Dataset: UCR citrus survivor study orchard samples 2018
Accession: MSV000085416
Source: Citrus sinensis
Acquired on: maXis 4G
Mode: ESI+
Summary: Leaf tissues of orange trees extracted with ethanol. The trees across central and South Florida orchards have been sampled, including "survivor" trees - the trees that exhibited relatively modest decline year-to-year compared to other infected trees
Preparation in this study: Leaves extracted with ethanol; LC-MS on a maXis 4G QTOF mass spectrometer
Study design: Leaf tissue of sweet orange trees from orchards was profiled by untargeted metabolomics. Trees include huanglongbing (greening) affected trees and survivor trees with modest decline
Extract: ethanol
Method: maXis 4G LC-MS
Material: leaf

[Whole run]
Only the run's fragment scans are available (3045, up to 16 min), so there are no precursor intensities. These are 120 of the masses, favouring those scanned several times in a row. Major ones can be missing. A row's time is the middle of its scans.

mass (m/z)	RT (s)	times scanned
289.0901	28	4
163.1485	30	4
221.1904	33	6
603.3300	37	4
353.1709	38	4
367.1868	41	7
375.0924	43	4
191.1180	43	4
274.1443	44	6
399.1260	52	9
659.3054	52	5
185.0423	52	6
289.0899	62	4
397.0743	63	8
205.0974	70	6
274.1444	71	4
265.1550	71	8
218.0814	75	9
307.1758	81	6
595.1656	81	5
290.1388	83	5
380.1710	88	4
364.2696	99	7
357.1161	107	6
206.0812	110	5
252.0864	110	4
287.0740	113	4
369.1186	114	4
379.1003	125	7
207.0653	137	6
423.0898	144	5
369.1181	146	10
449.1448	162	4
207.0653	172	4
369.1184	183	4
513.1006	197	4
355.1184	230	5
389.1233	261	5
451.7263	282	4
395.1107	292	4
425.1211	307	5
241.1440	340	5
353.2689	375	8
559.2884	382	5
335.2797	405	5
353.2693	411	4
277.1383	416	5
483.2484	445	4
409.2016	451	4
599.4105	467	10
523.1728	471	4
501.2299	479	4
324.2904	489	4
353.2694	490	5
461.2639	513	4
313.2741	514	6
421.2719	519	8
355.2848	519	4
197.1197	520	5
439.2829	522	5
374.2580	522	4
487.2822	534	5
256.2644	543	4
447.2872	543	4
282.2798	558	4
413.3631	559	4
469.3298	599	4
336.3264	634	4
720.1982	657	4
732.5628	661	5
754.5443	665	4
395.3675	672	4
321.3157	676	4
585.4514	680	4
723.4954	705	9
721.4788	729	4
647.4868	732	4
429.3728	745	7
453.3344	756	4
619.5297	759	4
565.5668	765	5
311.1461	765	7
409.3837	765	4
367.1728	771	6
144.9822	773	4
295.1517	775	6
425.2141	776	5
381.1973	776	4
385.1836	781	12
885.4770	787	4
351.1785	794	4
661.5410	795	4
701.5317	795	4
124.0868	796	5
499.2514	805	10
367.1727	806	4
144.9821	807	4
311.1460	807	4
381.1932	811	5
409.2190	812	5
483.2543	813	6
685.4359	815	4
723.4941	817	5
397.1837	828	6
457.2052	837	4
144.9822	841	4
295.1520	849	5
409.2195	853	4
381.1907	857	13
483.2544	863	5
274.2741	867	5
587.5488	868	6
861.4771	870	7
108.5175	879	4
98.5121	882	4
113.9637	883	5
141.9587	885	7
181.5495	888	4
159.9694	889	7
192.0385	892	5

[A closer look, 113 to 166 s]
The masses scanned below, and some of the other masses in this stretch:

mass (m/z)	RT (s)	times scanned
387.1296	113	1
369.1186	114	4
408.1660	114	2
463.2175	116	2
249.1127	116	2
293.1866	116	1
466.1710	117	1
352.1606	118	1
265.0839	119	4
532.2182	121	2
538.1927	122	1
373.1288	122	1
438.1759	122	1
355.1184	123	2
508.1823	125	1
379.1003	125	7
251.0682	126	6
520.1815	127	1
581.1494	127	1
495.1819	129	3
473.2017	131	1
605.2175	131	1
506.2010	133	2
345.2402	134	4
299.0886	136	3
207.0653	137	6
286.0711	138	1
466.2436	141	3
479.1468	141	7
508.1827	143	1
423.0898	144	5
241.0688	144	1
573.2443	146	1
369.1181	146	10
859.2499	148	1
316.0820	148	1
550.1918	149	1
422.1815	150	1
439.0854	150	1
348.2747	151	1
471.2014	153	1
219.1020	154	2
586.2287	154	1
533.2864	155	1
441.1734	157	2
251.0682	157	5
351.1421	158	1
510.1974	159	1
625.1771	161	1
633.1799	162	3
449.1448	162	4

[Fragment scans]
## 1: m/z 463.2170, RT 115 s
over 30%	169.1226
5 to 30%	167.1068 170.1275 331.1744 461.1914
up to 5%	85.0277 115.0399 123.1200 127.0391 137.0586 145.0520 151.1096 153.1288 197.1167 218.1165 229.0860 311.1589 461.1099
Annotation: Ion C21H35O11+, likely [M+H]+ of C21H34O11; structure open. (p = 0.83).
Peak assignments: 167.1068 C10H15O2+; 169.1226 C10H17O2+; 331.1744 C16H27O7+

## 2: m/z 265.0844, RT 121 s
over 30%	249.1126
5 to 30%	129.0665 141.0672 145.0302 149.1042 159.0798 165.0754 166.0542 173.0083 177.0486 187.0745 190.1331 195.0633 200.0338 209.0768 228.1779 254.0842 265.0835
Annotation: Best ion formula, uncertain: C15H14NaO3+. This ion alone may not settle the call. Much of the strong signal is not assigned to this ion.

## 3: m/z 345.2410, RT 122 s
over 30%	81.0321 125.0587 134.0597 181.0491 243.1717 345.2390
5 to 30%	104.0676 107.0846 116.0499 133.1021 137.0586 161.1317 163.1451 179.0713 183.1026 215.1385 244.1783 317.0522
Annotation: Ion formula C20H34NaO3+; adduct and structure open. This scan alone may not settle the call.

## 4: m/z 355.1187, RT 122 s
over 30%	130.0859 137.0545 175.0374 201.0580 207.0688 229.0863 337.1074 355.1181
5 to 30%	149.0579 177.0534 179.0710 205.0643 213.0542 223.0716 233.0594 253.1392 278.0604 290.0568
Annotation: Ion formula C20H19O6+; adduct and structure open. This scan alone may not settle the call. Much of the strong signal is not assigned to this ion.

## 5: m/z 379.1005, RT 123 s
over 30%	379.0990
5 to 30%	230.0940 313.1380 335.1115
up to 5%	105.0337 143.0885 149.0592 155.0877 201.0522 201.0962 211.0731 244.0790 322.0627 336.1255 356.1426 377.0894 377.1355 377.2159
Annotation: Best ion formula, uncertain: C16H20NaO9+.

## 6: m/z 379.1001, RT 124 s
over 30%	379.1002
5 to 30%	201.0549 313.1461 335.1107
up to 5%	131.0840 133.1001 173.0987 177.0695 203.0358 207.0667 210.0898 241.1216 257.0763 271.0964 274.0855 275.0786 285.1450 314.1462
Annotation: Best ion formula, uncertain: C16H20NaO9+. This scan alone may not settle the call.

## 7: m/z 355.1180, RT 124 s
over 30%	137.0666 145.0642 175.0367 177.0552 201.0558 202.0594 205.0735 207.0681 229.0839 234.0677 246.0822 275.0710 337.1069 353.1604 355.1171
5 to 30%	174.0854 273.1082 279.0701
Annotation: Ion formula C20H19O6+; adduct and structure open. This scan alone may not settle the call. Much of the strong signal is not assigned to this ion.

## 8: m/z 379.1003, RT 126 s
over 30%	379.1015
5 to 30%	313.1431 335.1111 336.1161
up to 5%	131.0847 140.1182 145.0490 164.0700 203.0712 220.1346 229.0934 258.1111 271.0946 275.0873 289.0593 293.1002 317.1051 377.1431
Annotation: Best ion formula, uncertain: C16H20NaO9+.

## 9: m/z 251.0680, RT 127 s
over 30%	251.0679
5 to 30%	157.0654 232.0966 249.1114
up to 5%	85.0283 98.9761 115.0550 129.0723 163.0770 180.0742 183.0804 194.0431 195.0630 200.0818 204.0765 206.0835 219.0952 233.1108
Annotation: By mass alone: 85.0283 C4H5O2+. No confident formula. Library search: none.

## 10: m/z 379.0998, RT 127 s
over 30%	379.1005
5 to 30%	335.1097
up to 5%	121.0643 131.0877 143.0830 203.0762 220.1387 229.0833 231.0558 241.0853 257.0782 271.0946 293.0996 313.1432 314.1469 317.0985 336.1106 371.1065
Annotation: Best ion formula, uncertain: C16H20NaO9+. (p = 0.59).
Peak assignments: 121.0643 C8H9O+; 229.0833 C12H14NaO3+; 241.0853 C15H13O3+; 257.0782 C13H14NaO4+; 271.0946 C14H16NaO4+; 293.0996 C13H18NaO6+; 317.0985 C15H18NaO6+; 335.1097 C15H20NaO7+; 379.1005 precursor

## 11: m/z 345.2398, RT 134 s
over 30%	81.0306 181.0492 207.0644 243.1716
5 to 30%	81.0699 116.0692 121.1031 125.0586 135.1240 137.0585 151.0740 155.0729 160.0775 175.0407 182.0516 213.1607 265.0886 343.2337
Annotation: Best ion formula, uncertain: C20H34NaO3+. This scan alone may not settle the call. Much of the strong signal is not assigned to this ion.

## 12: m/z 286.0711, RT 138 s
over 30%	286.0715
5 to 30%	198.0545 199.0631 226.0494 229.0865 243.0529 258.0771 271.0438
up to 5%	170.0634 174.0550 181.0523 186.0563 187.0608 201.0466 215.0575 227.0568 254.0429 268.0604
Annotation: Ion C15H12NO5+, likely [M+H]+ of C15H11NO5; structure open.

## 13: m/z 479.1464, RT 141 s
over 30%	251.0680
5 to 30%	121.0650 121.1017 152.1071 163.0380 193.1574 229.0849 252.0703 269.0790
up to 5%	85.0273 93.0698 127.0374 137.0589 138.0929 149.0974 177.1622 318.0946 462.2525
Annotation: Best ion formula, uncertain: C28H24NaO6+. (p = 0.57).
Peak assignments: 121.0650 C8H9O+; 121.1017 C9H13+; 163.0380 C9H7O3+; 229.0849 C14H13O3+; 251.0680 C14H12NaO3+; 269.0790 C14H14NaO4+

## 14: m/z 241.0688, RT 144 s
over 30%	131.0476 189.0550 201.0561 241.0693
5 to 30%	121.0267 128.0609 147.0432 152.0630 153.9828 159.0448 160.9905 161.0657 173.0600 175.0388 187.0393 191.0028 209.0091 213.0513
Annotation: Best ion formula, uncertain: C9H14NaO6+. This scan alone may not settle the call. Much of the strong signal is not assigned to this ion.

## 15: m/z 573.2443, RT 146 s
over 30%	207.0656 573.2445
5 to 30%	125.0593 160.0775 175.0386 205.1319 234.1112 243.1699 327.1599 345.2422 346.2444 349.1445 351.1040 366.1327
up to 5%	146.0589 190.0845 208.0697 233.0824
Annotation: Best ion formula, uncertain: C29H37N2O10+. This scan alone may not settle the call. (p = 0.73).
Peak assignments: 125.0593 C7H9O2+; 146.0589 C9H8NO+; 175.0386 C10H7O3+; 207.0656 C11H11O4+; 233.0824 C16H11NO+•; 243.1699 C12H23N2O3+; 327.1599 C20H23O4+; 345.2422 C22H33O3+; 351.1040 C12H19N2O10+; 366.1327 C21H20NO5+; 573.2445 precursor

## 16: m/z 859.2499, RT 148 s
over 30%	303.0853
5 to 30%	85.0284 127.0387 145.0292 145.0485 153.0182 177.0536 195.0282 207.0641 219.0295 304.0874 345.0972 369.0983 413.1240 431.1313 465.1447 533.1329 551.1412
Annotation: Ion C37H47O23+, likely [M+H]+ of C37H46O23; structure open. (p = 0.81).
Peak assignments: 85.0284 C4H5O2+; 127.0387 C6H7O3+; 145.0292 C9H5O2+; 145.0485 C6H9O4+; 153.0182 C7H5O4+; 177.0536 C10H9O3+; 195.0282 C9H7O5+; 207.0641 C11H11O4+; 219.0295 C11H7O5+; 303.0853 C16H15O6+; 345.0972 C18H17O7+; 413.1240 C22H21O8+; 465.1447 C15H29O16+; 533.1329 C18H29O18+

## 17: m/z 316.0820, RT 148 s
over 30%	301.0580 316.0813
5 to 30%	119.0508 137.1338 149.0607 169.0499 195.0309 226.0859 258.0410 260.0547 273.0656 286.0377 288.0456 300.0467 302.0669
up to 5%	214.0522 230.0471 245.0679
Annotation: Best ion formula, uncertain: C16H14NO6+. This scan alone may not settle the call. (p = 0.80).
Peak assignments: 169.0499 C8H9O4+; 226.0859 C14H12NO2+; 260.0547 C13H10NO5+; 301.0580 C15H11NO6+•; 316.0813 precursor

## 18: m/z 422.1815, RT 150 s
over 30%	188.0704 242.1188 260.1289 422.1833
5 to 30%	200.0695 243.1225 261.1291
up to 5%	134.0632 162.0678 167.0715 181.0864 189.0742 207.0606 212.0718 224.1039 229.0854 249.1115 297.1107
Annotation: Mass differences fit C6H10O5 to 260.1289, C6H12O6 to 242.1188. No confident formula. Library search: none.

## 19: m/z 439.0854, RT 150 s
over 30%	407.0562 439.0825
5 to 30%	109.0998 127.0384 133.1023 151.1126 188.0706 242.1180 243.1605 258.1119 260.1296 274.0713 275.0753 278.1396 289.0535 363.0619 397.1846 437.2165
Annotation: Best ion formula, uncertain: C17H20NaO12+. This scan alone may not settle the call.

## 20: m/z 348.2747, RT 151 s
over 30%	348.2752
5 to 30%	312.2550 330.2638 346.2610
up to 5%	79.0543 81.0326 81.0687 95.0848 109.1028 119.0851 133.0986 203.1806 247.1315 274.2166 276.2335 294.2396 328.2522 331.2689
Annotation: Best ion formula, uncertain: C18H38NO5+. This scan alone may not settle the call.

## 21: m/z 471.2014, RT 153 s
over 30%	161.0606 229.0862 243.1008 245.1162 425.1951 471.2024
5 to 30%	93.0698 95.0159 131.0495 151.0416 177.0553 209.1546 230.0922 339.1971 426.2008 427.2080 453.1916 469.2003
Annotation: [M+H]+ of C26H30O8; best candidate, uncertain: Limonin, CC1(C)OC2CC(=O)OCC23C1CC(=O)C1(C)C3CCC2(C)C(c3ccoc3)OC(=O)C3OC321. (p = 0.58).
Peak assignments: 93.0698 C7H9+; 131.0495 C9H7O+; 177.0553 C10H9O3+; 229.0862 C14H13O3+; 243.1008 C15H15O3+; 245.1162 C15H17O3+; 425.1951 C25H29O6+; 453.1916 C26H29O7+
Ranked candidates for C26H30O8 [M+H]+: Limonin, CC1(C)OC2CC(=O)OCC23C1CC(=O)C1(C)C3CCC2(C)C(c3ccoc3)OC(=O)C3OC321 (0.58); CC1(C)OC2CC(=O)OCC23C1CC(=O)C1(C)C3CCC2(C)C(c3ccco3)OC(=O)C3OC321 (0.13); CC1(O)CC2CC(=O)OCC23C1CC(=O)C1(C)C3CCC2(C)C(c3ccoc3)OC(=O)C3OC321 (0.03); something else (0.26)

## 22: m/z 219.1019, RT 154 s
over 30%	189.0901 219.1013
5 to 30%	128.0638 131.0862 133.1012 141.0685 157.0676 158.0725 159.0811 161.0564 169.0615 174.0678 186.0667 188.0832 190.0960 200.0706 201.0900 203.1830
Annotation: Ion formula C13H15O3+; adduct and structure open.

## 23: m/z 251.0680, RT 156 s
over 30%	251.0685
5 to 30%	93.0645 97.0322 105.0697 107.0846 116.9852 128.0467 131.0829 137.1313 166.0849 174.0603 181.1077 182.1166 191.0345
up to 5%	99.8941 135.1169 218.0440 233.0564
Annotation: Mass differences fit H2O to 233.0564. By mass alone: 105.0697 C8H9+. No confident formula. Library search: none.

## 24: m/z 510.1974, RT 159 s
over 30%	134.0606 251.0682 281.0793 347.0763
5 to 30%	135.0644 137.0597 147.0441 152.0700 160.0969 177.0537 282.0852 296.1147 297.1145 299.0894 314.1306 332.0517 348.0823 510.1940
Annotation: Best ion formula, uncertain: C24H32NO11+. (p = 0.70).
Peak assignments: 134.0606 C8H8NO+; 137.0597 C8H9O2+; 147.0441 C9H7O2+; 152.0700 C8H10NO2+; 160.0969 C7H14NO3+; 177.0537 C10H9O3+; 332.0517 C16H12O8+•; 347.0763 C17H15O8+; 510.1940 precursor

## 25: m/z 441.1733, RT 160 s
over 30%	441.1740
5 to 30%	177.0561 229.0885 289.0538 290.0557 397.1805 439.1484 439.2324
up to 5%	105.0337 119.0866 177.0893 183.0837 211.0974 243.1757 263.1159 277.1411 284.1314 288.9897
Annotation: Best ion formula, uncertain: C19H30NaO10+. This scan alone may not settle the call.

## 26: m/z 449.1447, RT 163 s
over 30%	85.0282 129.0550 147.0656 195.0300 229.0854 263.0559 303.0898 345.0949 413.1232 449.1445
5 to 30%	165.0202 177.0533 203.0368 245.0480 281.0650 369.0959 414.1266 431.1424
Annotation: Ion formula C22H25O10+; adduct and structure open. This scan alone may not settle the call.

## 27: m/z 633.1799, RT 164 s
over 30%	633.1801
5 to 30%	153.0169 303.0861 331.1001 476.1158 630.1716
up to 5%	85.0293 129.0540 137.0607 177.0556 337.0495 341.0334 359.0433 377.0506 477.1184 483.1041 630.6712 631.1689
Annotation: [M+Na]+ of C28H34O15; probably COc1cc(C2CC(=O)c3c(O)cc(OC4OC(CO)C(O)C(O)C4OC4OC(C)C(O)C(O)C4O)cc3O2)ccc1O or a near isomer. (p = 0.79).
Peak assignments: 85.0293 C4H5O2+; 129.0540 C6H9O3+; 303.0861 C16H15O6+; 331.1001 C12H20NaO9+; 341.0334 C8H14NaO13+; 359.0433 C8H16NaO14+; 377.0506 C17H13O10+; 476.1158 C19H24O14+•; 633.1801 precursor

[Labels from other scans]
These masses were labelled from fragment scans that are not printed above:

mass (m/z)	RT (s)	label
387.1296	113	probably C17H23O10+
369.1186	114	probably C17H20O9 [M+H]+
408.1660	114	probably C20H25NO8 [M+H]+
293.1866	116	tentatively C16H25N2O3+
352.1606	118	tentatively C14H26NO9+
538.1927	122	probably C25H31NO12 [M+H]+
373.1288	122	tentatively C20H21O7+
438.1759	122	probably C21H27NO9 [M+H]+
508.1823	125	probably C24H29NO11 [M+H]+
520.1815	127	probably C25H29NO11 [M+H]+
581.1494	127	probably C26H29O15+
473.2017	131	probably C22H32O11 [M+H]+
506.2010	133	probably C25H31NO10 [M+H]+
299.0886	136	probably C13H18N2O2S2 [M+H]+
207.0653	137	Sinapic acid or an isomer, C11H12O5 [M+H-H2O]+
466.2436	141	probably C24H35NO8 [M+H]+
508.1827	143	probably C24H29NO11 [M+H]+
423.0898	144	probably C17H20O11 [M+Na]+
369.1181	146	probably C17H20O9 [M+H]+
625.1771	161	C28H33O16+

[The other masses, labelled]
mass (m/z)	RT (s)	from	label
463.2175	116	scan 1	probably C21H34O11 [M+H]+
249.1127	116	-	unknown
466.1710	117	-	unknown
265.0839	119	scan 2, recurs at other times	tentatively C15H14NaO3+ (the spectrum may be mixed) (perhaps background, or a peak's tail)
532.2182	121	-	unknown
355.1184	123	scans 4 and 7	probably C20H19O6+ (the spectrum may be mixed)
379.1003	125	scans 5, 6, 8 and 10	tentatively C16H20NaO9+
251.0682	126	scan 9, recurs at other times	unknown (perhaps background, or a peak's tail)
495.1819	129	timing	probably [M+Na]+ of the molecule that gives 473.2017 (C22H32O11)
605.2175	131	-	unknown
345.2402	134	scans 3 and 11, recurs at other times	probably C20H34NaO3+ (perhaps background, or a peak's tail)
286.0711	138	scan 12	probably C15H11NO5 [M+H]+
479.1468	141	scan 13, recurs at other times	tentatively C28H24NaO6+ (perhaps background, or a peak's tail)
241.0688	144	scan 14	tentatively C9H14NaO6+ (the spectrum may be mixed)
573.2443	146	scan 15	tentatively C29H37N2O10+
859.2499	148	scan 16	probably C37H46O23 [M+H]+
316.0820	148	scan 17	tentatively C16H14NO6+
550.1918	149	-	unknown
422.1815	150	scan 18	unknown
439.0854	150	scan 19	tentatively C17H20NaO12+
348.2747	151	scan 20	tentatively C18H38NO5+
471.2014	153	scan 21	tentatively Limonin, C26H30O8 [M+H]+
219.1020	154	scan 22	probably C13H15O3+
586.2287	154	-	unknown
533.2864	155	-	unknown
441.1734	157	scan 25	tentatively C19H30NaO10+
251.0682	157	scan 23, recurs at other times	unknown (perhaps background, or a peak's tail)
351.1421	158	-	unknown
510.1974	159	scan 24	tentatively C24H32NO11+
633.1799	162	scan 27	likely COc1cc(C2CC(=O)c3c(O)cc(OC4OC(CO)C(O)C(O)C4OC4OC(C)C(O)C(O)C4O)cc3O2)ccc1O or an isomer, C28H34O15 [M+Na]+
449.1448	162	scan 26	probably C22H25O10+

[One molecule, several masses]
- At 131 s, 2 masses probably come from one molecule, C22H32O11: 473.2017 [M+H]+ and 495.1819 [M+Na]+.